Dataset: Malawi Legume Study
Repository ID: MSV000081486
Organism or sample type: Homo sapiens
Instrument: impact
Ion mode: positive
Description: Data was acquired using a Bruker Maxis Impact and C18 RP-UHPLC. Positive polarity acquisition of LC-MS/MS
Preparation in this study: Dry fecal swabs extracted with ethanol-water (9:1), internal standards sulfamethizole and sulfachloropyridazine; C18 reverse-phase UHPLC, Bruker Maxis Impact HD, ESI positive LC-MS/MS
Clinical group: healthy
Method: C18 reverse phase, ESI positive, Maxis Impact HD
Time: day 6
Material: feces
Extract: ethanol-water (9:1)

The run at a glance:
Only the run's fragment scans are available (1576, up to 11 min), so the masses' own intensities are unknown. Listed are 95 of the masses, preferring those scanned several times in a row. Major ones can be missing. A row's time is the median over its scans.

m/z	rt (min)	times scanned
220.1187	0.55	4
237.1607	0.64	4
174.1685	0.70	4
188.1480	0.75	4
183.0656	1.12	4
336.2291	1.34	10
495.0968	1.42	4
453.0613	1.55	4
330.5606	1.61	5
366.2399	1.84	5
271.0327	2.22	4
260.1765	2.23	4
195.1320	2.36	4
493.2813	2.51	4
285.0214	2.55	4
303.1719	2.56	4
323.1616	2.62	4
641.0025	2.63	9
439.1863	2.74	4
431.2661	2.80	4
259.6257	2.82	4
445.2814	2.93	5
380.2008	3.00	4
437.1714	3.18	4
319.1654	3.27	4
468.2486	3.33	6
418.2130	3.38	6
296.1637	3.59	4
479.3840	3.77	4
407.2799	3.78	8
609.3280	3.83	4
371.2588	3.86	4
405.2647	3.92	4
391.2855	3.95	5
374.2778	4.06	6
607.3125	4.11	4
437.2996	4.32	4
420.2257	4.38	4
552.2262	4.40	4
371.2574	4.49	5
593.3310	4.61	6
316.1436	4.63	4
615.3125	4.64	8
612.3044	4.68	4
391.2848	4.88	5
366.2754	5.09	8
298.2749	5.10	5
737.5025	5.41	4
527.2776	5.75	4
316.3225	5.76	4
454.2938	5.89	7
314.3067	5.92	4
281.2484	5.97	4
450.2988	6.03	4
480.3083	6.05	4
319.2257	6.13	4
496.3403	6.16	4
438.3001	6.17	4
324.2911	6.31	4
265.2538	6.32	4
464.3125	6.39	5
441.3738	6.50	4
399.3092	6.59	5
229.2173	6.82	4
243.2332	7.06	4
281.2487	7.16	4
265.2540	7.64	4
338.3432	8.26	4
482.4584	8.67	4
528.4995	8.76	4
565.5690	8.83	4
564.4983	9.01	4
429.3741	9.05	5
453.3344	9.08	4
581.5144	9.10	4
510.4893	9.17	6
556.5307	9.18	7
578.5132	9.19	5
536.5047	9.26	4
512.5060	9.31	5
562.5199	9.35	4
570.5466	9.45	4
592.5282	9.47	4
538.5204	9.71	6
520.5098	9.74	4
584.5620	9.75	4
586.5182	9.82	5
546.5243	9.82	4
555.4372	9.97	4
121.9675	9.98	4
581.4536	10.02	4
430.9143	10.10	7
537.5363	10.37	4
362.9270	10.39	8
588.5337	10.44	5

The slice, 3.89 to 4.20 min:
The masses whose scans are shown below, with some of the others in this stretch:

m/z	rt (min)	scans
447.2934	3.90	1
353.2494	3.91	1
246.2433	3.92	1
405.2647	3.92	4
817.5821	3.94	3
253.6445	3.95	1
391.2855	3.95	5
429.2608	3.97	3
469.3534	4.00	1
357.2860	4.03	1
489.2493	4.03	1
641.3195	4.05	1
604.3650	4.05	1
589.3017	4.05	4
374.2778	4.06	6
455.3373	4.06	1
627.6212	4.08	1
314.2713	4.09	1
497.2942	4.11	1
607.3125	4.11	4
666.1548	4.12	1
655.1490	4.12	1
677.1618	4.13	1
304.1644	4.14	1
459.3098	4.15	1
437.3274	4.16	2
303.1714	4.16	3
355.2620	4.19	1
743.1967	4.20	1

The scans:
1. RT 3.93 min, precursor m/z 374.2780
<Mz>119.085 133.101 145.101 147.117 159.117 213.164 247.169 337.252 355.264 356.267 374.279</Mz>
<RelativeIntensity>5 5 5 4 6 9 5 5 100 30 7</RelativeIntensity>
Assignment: Low-mass fragments fit 159.117 C12H15+, 145.101 C11H13+.

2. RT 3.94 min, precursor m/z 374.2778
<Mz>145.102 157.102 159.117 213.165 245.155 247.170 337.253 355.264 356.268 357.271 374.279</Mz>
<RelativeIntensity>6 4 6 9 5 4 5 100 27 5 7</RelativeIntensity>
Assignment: Low-mass fragments fit 159.117 C12H15+, 145.102 C11H13+.

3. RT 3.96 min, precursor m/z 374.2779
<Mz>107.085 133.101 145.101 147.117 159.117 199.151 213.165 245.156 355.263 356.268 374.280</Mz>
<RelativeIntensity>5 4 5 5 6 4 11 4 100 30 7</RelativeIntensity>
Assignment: Low-mass fragments fit 159.117 C12H15+, 145.101 C11H13+.

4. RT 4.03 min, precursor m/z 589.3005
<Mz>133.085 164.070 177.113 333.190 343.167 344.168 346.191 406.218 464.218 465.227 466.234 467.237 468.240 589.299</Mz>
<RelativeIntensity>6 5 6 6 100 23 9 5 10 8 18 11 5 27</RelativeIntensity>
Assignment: [M+H]+ of C33H40N4O6; best candidate, uncertain: C=CC1=C(C)C(CC2=NC(=Cc3[nH]c(CC4NC(=O)C(C)=C4CC)c(C)c3CCC(=O)O)C(CCC(=O)O)=C2C)NC1=O. Likely class: Tetrapyrroles and derivatives.
Fragment ions:
m/z 589.299 precursor
m/z 466.234 C26H32N3O5+
m/z 465.227 C28H33O6+
m/z 464.218 C26H30N3O5+
m/z 406.218 C29H28NO+
m/z 346.191 C22H24N3O+
m/z 164.070 C9H10NO2+
Candidates for C33H40N4O6 [M+H]+, with the chance of each:
C=CC1=C(C)C(CC2=NC(=Cc3[nH]c(CC4NC(=O)C(C)=C4CC)c(C)c3CCC(=O)O)C(CCC(=O)O)=C2C)NC1=O 61%
something else 39%

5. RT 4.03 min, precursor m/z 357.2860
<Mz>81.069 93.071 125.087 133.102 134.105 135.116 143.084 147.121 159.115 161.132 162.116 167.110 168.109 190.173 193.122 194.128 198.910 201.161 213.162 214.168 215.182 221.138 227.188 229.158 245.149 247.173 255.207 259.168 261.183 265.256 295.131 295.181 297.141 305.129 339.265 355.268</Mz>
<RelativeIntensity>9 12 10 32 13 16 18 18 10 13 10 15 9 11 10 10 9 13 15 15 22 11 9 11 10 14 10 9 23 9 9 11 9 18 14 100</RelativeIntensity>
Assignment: Low-mass fragments fit 161.132 C12H17+, 135.116 C10H15+, 133.102 C10H13+, 93.071 C7H9+.

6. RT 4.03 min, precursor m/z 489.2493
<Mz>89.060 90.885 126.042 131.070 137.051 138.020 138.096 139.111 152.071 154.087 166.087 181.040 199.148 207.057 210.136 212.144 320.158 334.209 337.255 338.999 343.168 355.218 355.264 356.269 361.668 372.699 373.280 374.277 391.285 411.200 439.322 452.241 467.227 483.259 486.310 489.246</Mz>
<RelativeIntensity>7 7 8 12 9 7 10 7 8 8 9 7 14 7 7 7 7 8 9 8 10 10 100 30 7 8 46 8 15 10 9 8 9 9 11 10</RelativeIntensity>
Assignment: Likely formula C24H40O8S ([M+H]+, ion C24H41O8S+). Likely class: Steroids and steroid derivatives. A better scan would help confirm this.
Fragment ions:
m/z 489.246 precursor
m/z 411.200 C21H31O8+
m/z 391.285 C24H39O4+ (H2O4S lost)
m/z 355.264 C21H39O2S+
m/z 337.255 C21H37OS+
m/z 199.148 C15H19+
m/z 139.111 C9H15O+
m/z 131.070 C6H11O3+
m/z 89.060 C4H9O2+

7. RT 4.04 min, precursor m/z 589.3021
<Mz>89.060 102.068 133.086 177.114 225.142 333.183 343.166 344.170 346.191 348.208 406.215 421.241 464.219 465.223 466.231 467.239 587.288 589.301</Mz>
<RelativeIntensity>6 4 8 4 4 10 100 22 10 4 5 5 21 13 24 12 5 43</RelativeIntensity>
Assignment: [M+H]+ of C33H40N4O6; best candidate, uncertain: C=CC1=C(C)C(CC2=NC(=Cc3[nH]c(CC4NC(=O)C(C)=C4CC)c(C)c3CCC(=O)O)C(CCC(=O)O)=C2C)NC1=O. Likely class: Tetrapyrroles and derivatives.
Fragment ions:
m/z 589.301 precursor
m/z 467.239 C26H33N3O5+•
m/z 466.231 C26H32N3O5+
m/z 464.219 C26H30N3O5+
m/z 421.241 C28H29N4+
m/z 348.208 C22H26N3O+
m/z 346.191 C22H24N3O+
m/z 343.166 C19H23N2O4+
Candidates for C33H40N4O6 [M+H]+, with the chance of each:
C=CC1=C(C)C(CC2=NC(=Cc3[nH]c(CC4NC(=O)C(C)=C4CC)c(C)c3CCC(=O)O)C(CCC(=O)O)=C2C)NC1=O 61%
something else 39%

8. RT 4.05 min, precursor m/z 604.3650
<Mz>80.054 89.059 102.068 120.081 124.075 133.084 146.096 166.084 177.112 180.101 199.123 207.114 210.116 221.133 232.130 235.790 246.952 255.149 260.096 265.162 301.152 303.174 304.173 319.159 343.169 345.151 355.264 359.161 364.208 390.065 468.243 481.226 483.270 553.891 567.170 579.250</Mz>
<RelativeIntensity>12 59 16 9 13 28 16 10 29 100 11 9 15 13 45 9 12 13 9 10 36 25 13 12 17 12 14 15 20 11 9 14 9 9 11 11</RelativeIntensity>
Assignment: Low-mass fragments fit 146.096 C10H12N+, 120.081 C8H10N+, 89.059 C4H9O2+. Commonly read as 89.059 (polyethylene glycol unit), though other structures fit.

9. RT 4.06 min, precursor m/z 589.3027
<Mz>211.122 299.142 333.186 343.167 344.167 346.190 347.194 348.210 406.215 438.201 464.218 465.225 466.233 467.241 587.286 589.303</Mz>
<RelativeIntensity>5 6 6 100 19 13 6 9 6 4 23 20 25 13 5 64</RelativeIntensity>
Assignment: [M+H]+ of C33H40N4O6; best candidate, uncertain: C=CC1=C(C)C(CC2=NC(=Cc3[nH]c(CC4NC(=O)C(C)=C4CC)c(C)c3CCC(=O)O)C(CCC(=O)O)=C2C)NC1=O. Likely class: Tetrapyrroles and derivatives.
Fragment ions:
m/z 589.303 precursor
m/z 467.241 C28H35O6+
m/z 466.233 C26H32N3O5+
m/z 465.225 C28H33O6+
m/z 464.218 C26H30N3O5+
m/z 438.201 C24H28N3O5+
m/z 346.190 C22H24N3O+
m/z 343.167 C19H23N2O4+
m/z 333.186 C23H25O2+
m/z 299.142 C22H19O+
m/z 211.122 C14H15N2+
Candidates for C33H40N4O6 [M+H]+, with the chance of each:
C=CC1=C(C)C(CC2=NC(=Cc3[nH]c(CC4NC(=O)C(C)=C4CC)c(C)c3CCC(=O)O)C(CCC(=O)O)=C2C)NC1=O 55%
something else 45%

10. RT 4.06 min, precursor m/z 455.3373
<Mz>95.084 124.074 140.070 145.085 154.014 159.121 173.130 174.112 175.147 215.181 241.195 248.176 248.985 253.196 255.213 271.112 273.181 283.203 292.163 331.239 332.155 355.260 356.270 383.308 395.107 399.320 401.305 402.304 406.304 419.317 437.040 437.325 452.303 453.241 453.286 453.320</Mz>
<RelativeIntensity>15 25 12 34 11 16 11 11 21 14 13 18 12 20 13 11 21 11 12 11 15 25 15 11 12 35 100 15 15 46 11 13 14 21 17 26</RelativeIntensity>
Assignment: Precursor loses H2O to 437.325, 3 H2O to 401.305. Low-mass fragments fit 154.014 C6H4NO4+.

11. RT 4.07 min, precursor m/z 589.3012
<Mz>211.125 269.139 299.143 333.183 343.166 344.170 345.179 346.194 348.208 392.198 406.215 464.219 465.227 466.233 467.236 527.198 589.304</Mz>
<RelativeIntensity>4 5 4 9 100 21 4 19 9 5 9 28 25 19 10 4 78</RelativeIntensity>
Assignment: [M+H]+ of C33H40N4O6; best candidate, uncertain: C=CC1=C(C)C(CC2=NC(=Cc3[nH]c(CC4NC(=O)C(C)=C4CC)c(C)c3CCC(=O)O)C(CCC(=O)O)=C2C)NC1=O. Likely class: Tetrapyrroles and derivatives.
Fragment ions:
m/z 589.304 precursor
m/z 466.233 C26H32N3O5+
m/z 465.227 C28H33O6+
m/z 392.198 C23H26N3O3+
m/z 348.208 C22H26N3O+
m/z 346.194 C24H26O2+•
m/z 343.166 C19H23N2O4+
m/z 299.143 C22H19O+
Candidates for C33H40N4O6 [M+H]+, with the chance of each:
C=CC1=C(C)C(CC2=NC(=Cc3[nH]c(CC4NC(=O)C(C)=C4CC)c(C)c3CCC(=O)O)C(CCC(=O)O)=C2C)NC1=O 53%
something else 47%

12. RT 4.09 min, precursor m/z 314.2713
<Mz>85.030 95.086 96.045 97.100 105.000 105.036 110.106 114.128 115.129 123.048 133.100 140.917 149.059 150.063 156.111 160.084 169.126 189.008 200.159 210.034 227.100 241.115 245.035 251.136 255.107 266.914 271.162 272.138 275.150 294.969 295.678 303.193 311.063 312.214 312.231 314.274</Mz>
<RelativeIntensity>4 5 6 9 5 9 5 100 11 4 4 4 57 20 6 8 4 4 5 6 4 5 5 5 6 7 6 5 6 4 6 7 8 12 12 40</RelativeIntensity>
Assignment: Ion formula probably C18H36NO3+.

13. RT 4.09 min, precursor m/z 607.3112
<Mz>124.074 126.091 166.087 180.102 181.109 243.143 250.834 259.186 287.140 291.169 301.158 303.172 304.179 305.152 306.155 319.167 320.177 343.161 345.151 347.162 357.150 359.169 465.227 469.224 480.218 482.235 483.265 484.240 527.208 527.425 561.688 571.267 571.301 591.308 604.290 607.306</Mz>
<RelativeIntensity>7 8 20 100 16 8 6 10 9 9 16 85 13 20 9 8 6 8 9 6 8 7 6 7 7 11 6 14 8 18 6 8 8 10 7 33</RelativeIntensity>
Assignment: Ion formula probably C33H43N4O7+. Likely class: Tetrapyrroles and derivatives. A better scan would help confirm this.
Fragment ions:
m/z 607.306 precursor
m/z 483.265 C31H35N2O3+
m/z 482.235 C31H32NO4+
m/z 480.218 C31H30NO4+
m/z 465.227 C28H33O6+
m/z 359.169 C18H23N4O4+
m/z 357.150 C24H21O3+
m/z 345.151 C23H21O3+
m/z 343.161 C14H23N4O6+
m/z 304.179 C20H22N3+
m/z 303.172 C17H23N2O3+
m/z 301.158 C22H21O+
m/z 291.169 C16H23N2O3+
m/z 287.140 C16H19N2O3+
m/z 243.143 C10H19N4O3+
m/z 180.102 C10H14NO2+
m/z 126.091 C7H12NO+

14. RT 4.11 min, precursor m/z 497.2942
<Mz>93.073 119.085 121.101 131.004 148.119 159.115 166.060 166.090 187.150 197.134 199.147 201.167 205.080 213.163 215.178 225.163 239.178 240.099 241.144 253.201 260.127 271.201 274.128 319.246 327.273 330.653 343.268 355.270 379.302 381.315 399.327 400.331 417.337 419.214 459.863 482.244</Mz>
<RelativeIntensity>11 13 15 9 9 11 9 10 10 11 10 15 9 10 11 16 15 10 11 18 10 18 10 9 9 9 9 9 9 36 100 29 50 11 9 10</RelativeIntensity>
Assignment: [M+H-2H2O]+ of C27H48O8S; probably 5b-Cyprinol sulfate, CC(CCCC(CO)COS(=O)(=O)O)C1CCC2C3C(O)CC4CC(O)CCC4(C)C3CC(O)C12C or a near isomer. Likely class: Steroids and steroid derivatives.
Fragment ions:
m/z 417.337 C27H45O3+ (SO3 lost)
m/z 399.327 C27H43O2+ (H2O4S lost)
m/z 379.302 C24H43OS+
m/z 343.268 C20H39O2S+
m/z 327.273 C20H39OS+
m/z 241.144 C13H21O4+
m/z 239.178 C18H23+
m/z 225.163 C17H21+
m/z 215.178 C16H23+
m/z 213.163 C16H21+
m/z 201.167 C12H25S+
m/z 199.147 C15H19+
m/z 121.101 C9H13+
m/z 119.085 C9H11+

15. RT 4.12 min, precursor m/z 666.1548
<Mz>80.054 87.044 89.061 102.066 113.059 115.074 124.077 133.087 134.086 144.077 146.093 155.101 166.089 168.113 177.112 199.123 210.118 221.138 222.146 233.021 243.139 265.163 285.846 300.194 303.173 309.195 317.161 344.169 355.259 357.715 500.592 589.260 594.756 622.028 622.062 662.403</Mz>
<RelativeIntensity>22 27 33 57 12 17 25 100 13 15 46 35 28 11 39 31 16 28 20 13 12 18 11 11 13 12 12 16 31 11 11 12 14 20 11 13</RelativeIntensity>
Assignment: Low-mass fragments fit 133.087 C6H13O3+, 89.061 C4H9O2+, 87.044 C4H7O2+. Commonly read as 133.087 (polyethylene glycol unit), 89.061 (polyethylene glycol unit), though other structures fit.

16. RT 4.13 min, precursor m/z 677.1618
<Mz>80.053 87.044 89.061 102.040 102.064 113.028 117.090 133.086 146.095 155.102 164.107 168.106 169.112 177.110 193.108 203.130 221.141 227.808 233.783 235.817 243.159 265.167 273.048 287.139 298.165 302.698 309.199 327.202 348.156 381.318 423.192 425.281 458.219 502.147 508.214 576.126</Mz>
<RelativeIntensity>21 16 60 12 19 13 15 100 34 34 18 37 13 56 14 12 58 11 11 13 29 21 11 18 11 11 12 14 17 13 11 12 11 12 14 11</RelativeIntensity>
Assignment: Low-mass fragments fit 89.061 C4H9O2+, 87.044 C4H7O2+. Commonly read as 89.061 (polyethylene glycol unit), though other structures fit.

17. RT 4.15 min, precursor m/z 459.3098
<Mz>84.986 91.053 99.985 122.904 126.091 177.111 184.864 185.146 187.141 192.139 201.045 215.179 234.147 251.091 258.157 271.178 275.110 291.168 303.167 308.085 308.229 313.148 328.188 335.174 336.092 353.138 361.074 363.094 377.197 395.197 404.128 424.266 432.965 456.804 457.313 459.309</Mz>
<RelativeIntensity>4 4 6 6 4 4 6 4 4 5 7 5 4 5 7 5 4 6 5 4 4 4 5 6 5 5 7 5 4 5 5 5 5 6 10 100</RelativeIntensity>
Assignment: Ion formula probably C26H44NaO5+. This ion alone may not settle the call.

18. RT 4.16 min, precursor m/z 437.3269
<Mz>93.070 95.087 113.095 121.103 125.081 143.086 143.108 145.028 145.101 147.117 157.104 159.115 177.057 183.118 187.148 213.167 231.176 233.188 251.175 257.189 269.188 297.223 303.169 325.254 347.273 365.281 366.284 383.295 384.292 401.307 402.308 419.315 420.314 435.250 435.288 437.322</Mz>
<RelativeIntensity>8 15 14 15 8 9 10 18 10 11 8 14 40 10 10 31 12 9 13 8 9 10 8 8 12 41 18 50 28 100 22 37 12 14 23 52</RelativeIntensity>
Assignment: Ranked ion formulas (unconfirmed): C26H45O5+, score 0.92. Assuming C26H45O5+: fragments: 419.315 C26H43O4+, 401.307 C26H41O3+, 383.295 C26H39O2+, 365.281 C26H37O+, 347.273 C26H35+, 325.254 C23H33O+, 233.188 C16H25O+, 231.176 C16H23O+, 187.148 C14H19+, 183.118 C14H15+, 147.117 C11H15+, 145.101 C11H13+, 145.028 C9H5O2+, 143.086 C11H11+, 113.095 C7H13O+, 93.070 C7H9+. Precursor loses H2O to 419.315, 2 H2O to 401.307, 3 H2O to 383.295.

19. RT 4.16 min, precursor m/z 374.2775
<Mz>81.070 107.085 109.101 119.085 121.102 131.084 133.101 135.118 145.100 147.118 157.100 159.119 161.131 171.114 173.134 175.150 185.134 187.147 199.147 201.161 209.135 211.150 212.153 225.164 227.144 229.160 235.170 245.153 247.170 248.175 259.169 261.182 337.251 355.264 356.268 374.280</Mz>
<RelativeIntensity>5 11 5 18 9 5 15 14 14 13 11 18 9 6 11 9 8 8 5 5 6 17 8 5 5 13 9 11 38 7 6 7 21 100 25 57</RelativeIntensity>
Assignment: Low-mass fragments fit 147.118 C11H15+, 145.100 C11H13+, 135.118 C10H15+, 133.101 C10H13+, 121.102 C9H13+, 119.085 C9H11+, 109.101 C8H13+, 107.085 C8H11+, 81.070 C6H9+.

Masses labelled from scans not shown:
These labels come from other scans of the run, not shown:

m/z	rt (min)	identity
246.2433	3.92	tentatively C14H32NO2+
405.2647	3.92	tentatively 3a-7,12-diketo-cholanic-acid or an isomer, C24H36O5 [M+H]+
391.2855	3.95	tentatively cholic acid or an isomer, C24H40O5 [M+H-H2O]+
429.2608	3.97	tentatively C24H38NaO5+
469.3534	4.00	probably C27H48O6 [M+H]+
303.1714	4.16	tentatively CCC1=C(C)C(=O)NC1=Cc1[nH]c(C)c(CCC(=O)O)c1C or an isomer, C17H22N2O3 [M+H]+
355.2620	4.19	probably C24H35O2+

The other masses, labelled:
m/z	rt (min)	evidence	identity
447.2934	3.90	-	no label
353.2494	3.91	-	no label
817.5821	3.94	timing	probably [2M+H]+ of the molecule that gives 391.2855 (tentatively cholic acid or an isomer)
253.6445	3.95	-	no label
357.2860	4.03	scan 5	no label
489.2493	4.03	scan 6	probably C24H40O8S [M+H]+
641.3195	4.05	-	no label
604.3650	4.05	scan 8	no label
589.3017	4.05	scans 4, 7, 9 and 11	tentatively C=CC1=C(C)C(CC2=NC(=Cc3[nH]c(CC4NC(=O)C(C)=C4CC)c(C)c3CCC(=O)O)C(CCC(=O)O)=C2C)NC1=O, C33H40N4O6 [M+H]+
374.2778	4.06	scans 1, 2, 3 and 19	no label
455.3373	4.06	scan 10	no label
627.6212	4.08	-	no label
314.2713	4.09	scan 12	tentatively C18H36NO3+
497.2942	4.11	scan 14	likely 5b-Cyprinol sulfate or an isomer, C27H48O8S [M+H-2H2O]+
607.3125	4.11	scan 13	tentatively C33H43N4O7+
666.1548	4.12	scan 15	no label
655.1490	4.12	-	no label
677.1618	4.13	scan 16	no label
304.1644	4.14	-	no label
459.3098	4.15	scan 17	tentatively C26H44NaO5+
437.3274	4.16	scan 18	no label
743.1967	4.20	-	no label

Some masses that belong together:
- At 3.95 min, 2 masses probably come from one molecule, tentatively cholic acid or an isomer (C24H40O5): 391.2855 [M+H-H2O]+ and 817.5821 [2M+H]+.